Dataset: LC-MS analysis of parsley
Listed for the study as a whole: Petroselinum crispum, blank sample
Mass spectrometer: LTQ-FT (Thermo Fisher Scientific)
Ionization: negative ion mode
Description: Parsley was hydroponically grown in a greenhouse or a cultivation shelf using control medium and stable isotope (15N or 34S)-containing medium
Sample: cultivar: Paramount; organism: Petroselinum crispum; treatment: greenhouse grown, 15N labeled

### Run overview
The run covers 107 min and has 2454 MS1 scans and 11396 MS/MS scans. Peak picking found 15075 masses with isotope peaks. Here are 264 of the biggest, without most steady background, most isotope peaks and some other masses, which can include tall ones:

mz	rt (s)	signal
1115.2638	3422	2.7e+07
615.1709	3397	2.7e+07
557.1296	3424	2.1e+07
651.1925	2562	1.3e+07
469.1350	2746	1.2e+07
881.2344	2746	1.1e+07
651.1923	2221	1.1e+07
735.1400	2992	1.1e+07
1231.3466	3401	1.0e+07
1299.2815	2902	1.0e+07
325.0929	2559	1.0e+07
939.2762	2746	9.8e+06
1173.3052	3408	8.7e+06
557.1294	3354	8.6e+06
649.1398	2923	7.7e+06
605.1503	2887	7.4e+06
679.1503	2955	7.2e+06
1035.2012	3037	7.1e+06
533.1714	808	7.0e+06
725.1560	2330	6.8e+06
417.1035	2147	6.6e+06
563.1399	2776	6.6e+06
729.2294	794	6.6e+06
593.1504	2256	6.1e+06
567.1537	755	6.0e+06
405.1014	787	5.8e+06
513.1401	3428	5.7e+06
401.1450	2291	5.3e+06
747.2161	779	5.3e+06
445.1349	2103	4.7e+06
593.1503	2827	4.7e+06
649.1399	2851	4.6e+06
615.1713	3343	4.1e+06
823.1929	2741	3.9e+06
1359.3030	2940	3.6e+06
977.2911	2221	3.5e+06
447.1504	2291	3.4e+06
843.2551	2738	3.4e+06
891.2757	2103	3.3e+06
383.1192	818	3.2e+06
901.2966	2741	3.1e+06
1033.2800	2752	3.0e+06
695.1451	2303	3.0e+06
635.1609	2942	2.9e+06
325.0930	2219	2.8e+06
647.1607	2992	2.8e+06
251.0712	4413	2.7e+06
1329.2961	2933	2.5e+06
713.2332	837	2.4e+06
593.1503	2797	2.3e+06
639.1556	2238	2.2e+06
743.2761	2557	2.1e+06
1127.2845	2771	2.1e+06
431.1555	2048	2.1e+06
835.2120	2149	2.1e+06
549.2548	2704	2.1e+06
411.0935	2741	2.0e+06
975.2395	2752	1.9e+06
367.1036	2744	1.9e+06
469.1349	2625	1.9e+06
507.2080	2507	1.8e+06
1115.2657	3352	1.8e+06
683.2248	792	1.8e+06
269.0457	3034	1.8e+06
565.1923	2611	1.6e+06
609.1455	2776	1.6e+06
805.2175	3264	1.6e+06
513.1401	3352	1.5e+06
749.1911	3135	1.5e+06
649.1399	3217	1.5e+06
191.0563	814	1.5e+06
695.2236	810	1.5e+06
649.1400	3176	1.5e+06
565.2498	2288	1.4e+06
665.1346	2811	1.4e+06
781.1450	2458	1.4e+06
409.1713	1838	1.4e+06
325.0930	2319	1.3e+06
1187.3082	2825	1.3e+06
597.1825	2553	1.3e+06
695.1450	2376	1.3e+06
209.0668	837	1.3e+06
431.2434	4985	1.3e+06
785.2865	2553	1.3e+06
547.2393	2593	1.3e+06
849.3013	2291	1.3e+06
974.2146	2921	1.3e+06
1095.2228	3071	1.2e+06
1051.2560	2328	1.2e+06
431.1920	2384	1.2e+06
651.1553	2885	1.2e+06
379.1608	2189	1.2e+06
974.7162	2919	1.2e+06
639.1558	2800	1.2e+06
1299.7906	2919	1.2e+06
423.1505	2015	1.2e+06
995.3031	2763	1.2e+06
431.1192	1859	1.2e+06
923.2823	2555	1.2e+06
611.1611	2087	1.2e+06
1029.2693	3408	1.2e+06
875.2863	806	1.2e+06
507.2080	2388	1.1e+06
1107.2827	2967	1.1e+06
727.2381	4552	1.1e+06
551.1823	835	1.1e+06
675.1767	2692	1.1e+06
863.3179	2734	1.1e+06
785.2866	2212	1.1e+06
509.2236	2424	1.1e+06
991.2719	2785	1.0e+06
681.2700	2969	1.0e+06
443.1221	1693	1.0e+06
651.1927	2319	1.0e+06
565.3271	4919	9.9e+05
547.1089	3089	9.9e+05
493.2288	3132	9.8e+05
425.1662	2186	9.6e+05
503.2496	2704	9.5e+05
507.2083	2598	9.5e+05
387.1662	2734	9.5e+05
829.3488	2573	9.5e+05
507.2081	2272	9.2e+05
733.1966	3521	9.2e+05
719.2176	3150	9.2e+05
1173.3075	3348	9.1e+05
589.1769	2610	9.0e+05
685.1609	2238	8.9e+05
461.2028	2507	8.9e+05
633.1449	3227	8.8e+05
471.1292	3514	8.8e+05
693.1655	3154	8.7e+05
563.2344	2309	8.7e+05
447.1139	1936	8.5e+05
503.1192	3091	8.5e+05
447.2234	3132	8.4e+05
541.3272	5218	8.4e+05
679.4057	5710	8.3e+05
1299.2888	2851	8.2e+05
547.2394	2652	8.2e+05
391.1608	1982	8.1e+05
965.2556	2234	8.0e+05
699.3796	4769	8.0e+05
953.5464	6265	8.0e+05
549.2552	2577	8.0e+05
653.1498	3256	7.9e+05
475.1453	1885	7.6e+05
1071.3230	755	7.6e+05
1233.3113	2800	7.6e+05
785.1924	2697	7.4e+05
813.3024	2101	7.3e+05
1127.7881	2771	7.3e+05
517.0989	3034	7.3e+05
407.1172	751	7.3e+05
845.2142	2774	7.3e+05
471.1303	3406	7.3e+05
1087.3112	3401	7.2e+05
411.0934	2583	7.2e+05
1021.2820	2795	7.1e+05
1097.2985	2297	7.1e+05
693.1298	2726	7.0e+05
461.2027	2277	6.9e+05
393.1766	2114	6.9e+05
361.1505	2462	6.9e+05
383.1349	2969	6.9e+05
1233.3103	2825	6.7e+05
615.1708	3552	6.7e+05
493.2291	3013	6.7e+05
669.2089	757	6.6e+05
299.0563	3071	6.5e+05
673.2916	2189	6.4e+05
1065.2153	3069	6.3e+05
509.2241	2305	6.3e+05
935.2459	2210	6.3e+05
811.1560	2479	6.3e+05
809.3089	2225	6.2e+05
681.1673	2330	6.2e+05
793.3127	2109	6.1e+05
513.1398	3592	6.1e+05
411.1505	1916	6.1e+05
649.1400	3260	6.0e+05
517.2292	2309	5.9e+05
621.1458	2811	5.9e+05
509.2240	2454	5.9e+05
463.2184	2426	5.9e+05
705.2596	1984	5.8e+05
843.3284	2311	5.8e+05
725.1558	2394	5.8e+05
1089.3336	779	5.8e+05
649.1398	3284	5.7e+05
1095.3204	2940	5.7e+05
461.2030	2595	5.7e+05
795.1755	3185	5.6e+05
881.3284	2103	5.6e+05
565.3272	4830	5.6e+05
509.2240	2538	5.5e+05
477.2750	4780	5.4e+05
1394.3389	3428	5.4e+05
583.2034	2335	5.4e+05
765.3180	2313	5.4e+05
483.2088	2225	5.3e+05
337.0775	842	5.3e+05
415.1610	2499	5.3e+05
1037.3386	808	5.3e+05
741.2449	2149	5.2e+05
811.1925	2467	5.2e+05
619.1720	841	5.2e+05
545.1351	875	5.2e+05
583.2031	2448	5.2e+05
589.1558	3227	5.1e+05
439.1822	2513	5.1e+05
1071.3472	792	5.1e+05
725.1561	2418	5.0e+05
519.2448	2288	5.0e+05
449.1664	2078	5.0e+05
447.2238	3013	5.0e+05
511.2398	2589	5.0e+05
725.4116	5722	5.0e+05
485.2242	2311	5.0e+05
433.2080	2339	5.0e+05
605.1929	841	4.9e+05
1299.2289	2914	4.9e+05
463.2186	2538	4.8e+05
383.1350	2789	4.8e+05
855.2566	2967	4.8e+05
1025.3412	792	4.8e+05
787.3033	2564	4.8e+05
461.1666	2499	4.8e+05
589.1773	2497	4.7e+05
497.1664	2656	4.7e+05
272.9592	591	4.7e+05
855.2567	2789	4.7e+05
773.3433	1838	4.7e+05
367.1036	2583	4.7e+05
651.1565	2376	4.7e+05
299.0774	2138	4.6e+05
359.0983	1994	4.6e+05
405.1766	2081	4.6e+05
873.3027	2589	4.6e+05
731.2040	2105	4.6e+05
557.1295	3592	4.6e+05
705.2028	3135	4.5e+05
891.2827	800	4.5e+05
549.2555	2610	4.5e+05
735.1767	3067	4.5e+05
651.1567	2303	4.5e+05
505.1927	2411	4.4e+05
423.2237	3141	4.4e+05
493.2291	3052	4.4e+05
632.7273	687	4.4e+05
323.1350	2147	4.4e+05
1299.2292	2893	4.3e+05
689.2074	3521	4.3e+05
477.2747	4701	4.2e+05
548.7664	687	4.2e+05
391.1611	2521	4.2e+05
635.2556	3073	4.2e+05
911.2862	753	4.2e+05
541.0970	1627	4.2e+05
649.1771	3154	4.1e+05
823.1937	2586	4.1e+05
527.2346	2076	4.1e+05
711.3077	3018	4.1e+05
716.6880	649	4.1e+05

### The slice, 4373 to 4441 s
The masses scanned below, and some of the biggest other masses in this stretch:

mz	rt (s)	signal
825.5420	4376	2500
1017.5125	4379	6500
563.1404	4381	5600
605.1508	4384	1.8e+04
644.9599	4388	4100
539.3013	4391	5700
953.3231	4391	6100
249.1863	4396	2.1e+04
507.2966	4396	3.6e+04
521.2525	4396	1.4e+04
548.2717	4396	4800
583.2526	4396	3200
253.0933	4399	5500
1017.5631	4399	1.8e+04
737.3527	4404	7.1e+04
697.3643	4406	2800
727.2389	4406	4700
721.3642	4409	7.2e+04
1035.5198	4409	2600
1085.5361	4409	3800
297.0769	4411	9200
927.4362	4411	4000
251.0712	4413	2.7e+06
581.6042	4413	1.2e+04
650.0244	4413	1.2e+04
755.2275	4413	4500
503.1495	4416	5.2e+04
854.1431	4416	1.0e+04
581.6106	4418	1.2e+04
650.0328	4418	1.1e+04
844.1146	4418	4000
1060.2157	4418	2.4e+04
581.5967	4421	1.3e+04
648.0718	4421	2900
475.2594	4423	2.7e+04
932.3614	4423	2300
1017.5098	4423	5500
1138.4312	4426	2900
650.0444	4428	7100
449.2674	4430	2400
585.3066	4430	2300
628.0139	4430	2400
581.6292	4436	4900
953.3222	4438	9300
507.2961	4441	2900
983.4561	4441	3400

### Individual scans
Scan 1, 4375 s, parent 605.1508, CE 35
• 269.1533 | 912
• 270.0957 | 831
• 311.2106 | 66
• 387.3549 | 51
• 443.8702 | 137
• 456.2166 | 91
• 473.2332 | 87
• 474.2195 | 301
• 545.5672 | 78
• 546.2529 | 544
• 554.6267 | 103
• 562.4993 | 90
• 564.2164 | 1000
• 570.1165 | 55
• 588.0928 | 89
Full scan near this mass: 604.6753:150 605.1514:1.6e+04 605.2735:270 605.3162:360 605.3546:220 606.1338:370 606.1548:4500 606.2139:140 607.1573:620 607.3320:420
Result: Ion formula probably C28H29O15-. Some main peaks are unassigned, so the spectrum may be mixed.

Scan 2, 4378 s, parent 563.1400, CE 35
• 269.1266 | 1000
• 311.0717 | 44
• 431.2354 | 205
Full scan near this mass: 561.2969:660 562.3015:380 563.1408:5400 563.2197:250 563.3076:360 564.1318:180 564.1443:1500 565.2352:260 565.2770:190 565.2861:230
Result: Ion formula C26H27O14-; adduct and structure open. A better scan would help confirm this.

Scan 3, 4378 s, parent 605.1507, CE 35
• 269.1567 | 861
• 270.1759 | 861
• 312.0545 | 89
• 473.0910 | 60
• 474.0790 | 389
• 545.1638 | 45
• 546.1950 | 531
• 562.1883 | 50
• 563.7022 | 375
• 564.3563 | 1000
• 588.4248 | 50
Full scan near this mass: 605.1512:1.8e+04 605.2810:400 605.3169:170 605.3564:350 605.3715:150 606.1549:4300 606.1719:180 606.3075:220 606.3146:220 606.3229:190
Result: Ion formula probably C28H29O15-. A better scan would help confirm this. Some main peaks are unassigned, so the spectrum may be mixed.

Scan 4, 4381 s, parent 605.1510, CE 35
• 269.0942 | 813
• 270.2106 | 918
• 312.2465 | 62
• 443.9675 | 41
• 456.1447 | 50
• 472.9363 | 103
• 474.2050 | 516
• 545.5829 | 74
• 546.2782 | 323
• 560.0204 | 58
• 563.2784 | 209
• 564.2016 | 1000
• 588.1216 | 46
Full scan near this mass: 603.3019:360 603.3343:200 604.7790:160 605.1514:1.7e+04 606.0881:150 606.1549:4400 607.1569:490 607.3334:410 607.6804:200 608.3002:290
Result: Ion formula probably C28H29O15-. A better scan would help confirm this. Some main peaks are unassigned, so the spectrum may be mixed.

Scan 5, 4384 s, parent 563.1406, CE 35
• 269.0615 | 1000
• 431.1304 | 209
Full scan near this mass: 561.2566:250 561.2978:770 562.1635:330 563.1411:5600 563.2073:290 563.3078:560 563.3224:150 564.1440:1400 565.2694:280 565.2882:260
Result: Ion formula probably C26H27O14-. A better scan would help confirm this. Estimated probability 0.88.
Ranked candidates for C26H28O14 [M-H]-:
- Apiin, O=c1cc(-c2ccc(O)cc2)oc2cc(OC3OC(CO)C(O)C(O)C3OC3OCC(O)(CO)C3O)cc(O)c12: 0.21
- O=c1cc(-c2ccc(O)cc2)oc2cc(OC3OC(CO)C(OC4OCC(O)(CO)C4O)C(O)C3O)cc(O)c12: 0.05
- O=c1cc(-c2ccc(OC3OC(CO)C(OC4OC(CO)C(O)C4O)C(O)C3O)cc2)oc2cc(O)cc(O)c12: 0.04
- O=c1cc(-c2ccc(O)cc2)oc2cc(OC3OC(CO)C(O)C(O)C3OC3OCC(O)C(O)C3O)cc(O)c12: 0.03
- lucidin 3-O-beta-primveroside, O=C1c2ccccc2C(=O)c2c1cc(OC1OC(COC3OCC(O)C(O)C3O)C(O)C(O)C1O)c(CO)c2O: 0.03
- other: 0.64

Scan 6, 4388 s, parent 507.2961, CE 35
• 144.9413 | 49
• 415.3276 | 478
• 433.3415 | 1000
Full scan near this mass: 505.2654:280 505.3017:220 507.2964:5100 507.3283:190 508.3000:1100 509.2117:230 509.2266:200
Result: Ion formula probably C28H43O8-. A better scan would help confirm this. Some main peaks are unassigned, so the spectrum may be mixed.

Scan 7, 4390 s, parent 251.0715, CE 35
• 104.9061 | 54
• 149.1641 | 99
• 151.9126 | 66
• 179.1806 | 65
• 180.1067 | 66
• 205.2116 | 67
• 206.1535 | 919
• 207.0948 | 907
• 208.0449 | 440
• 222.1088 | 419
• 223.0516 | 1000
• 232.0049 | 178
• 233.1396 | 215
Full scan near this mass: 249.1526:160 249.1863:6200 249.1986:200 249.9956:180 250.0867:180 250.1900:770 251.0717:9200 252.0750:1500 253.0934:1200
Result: Ion formula probably C16H11O3-. A better scan would help confirm this.

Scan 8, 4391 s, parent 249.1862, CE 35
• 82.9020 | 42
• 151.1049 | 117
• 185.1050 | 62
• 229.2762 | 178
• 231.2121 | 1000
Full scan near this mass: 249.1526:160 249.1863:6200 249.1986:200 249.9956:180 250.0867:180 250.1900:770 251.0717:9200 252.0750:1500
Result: Ion formula C16H25O2-; adduct and structure open. A better scan would help confirm this. Some main peaks are unassigned, so the spectrum may be mixed.

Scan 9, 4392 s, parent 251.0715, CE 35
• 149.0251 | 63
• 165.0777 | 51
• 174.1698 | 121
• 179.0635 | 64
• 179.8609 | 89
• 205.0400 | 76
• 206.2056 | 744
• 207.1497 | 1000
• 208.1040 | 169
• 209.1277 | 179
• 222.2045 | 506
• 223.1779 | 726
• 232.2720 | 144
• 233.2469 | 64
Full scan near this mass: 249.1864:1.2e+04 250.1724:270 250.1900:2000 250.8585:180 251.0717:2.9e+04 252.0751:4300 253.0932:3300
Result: Ion formula probably C16H11O3-. A better scan would help confirm this.

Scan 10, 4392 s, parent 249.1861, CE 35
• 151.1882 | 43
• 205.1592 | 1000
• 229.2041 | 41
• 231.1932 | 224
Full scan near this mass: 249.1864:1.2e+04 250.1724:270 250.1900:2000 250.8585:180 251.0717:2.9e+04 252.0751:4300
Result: Ion C16H25O2-, likely [M-H]- of C16H26O2; structure open. Estimated probability 0.95.
Assigned peaks:
- m/z 205.1592 C14H21O- (loss of C2H4O)
Ranked candidates for C16H26O2 [M-H]-:
- Triton X-100, CC(C)(C)CC(C)(C)c1ccc(OCCO)cc1: 0.13
- other: 0.87

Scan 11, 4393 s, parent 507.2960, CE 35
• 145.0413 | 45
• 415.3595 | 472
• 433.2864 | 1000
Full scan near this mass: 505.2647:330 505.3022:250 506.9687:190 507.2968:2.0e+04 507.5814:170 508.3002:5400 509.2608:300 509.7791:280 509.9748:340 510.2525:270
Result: Ion formula probably C28H43O8-. A better scan would help confirm this. Some main peaks are unassigned, so the spectrum may be mixed.

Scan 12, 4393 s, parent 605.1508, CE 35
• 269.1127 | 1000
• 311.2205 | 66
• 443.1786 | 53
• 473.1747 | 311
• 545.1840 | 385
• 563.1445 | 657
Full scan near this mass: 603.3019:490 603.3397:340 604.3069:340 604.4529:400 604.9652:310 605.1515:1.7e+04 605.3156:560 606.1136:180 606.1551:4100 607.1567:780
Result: Ion formula probably C28H29O15-. A better scan would help confirm this. Some main peaks are unassigned, so the spectrum may be mixed.

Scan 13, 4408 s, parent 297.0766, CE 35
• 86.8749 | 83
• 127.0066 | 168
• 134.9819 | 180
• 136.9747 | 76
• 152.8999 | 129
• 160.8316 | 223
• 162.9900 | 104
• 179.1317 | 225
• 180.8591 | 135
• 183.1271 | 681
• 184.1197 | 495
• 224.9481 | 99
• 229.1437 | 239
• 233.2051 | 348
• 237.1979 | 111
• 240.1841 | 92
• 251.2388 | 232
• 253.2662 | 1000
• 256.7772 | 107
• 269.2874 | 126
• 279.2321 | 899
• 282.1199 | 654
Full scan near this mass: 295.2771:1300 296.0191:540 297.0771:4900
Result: Ion formula probably C17H13O5-. Some main peaks are unassigned, so the spectrum may be mixed.

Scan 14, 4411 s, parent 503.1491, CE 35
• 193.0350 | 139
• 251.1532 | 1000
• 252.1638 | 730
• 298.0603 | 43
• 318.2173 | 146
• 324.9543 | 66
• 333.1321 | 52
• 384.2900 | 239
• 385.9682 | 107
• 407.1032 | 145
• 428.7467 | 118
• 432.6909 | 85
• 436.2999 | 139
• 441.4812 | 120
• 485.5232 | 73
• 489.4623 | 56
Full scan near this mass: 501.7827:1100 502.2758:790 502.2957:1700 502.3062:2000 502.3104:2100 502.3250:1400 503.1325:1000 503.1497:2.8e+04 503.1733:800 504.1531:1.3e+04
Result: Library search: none. Candidate ion formulas, none certain: C24H27N2O8S-, score 0.28.

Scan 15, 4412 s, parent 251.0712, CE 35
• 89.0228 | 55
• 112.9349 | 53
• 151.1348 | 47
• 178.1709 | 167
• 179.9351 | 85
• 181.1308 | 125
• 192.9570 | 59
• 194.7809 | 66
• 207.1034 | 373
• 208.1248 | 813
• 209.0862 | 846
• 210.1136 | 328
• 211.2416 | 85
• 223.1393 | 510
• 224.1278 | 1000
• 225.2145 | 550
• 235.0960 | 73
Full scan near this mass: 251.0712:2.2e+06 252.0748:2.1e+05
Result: Ion formula probably C16H11O3-. This ion alone may not settle the call. Some main peaks are unassigned, so the spectrum may be mixed.

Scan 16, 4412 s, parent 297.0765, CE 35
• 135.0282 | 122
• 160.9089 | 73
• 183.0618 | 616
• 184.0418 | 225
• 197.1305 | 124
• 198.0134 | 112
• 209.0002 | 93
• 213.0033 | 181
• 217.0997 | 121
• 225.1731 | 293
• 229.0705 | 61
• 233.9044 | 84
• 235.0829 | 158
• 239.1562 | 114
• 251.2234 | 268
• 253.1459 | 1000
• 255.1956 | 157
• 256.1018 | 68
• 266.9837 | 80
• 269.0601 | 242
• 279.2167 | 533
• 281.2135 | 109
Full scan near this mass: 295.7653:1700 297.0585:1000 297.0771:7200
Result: Ion formula probably C17H13O5-. A better scan would help confirm this. Some main peaks are unassigned, so the spectrum may be mixed.

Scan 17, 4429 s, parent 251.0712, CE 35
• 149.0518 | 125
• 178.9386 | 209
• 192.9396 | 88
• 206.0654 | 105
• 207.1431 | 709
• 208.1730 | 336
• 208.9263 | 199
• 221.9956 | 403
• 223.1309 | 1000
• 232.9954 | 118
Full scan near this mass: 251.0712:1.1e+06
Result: Ion formula probably C16H11O3-. A better scan would help confirm this.

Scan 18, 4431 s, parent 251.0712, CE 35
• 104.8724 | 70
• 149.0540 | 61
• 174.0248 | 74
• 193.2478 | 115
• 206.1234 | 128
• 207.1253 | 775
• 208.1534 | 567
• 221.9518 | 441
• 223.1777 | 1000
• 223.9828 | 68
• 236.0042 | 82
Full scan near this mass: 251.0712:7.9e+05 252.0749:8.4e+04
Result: Ion formula probably C16H11O3-. A better scan would help confirm this.

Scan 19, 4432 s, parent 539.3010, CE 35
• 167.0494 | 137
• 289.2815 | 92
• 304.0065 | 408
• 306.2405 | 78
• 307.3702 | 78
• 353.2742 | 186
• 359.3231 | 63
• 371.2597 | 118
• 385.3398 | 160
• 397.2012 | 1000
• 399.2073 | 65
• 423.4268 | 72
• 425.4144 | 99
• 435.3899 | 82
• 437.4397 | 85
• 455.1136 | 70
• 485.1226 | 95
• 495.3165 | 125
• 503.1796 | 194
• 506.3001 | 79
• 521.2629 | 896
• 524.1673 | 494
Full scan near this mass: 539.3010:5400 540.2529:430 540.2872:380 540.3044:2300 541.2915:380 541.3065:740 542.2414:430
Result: Ion formula probably C32H43O7-. Some main peaks are unassigned, so the spectrum may be mixed.

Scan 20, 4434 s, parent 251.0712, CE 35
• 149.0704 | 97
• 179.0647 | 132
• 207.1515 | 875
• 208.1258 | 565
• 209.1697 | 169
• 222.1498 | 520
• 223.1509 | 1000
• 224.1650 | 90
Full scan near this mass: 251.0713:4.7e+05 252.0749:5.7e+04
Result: Ion formula probably C16H11O3-. A better scan would help confirm this.

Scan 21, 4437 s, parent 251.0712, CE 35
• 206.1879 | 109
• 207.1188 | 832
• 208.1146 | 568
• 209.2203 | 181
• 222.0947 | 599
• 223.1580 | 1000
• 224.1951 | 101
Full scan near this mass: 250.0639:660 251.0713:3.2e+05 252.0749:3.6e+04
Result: Ion formula probably C16H11O3-. A better scan would help confirm this.

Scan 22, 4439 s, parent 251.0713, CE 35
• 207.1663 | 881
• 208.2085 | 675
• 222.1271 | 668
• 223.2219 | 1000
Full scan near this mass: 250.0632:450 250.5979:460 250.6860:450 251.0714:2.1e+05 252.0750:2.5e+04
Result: Ion formula probably C16H11O3-. A better scan would help confirm this.

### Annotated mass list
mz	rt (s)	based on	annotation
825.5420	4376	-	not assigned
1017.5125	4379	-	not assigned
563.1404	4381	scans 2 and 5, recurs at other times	probably C26H27O14- (perhaps background, or a peak's tail)
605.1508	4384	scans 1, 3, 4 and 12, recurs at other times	tentatively C28H29O15- (the spectrum may be mixed) (perhaps background, or a peak's tail)
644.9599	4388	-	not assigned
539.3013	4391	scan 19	tentatively C32H43O7- (the spectrum may be mixed)
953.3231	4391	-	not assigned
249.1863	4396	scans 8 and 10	probably C16H26O2 [M-H]-
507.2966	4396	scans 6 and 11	tentatively C28H43O8- (the spectrum may be mixed)
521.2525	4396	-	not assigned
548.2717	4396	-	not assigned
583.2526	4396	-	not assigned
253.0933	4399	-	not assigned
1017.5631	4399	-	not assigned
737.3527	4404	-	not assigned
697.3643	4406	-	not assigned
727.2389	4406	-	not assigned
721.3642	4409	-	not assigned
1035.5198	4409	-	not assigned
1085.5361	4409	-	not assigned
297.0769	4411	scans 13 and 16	tentatively C17H13O5- (the spectrum may be mixed)
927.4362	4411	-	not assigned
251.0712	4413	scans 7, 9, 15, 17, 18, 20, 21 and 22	tentatively C16H11O3-
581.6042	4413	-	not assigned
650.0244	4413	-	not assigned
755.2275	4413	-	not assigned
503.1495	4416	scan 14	not assigned
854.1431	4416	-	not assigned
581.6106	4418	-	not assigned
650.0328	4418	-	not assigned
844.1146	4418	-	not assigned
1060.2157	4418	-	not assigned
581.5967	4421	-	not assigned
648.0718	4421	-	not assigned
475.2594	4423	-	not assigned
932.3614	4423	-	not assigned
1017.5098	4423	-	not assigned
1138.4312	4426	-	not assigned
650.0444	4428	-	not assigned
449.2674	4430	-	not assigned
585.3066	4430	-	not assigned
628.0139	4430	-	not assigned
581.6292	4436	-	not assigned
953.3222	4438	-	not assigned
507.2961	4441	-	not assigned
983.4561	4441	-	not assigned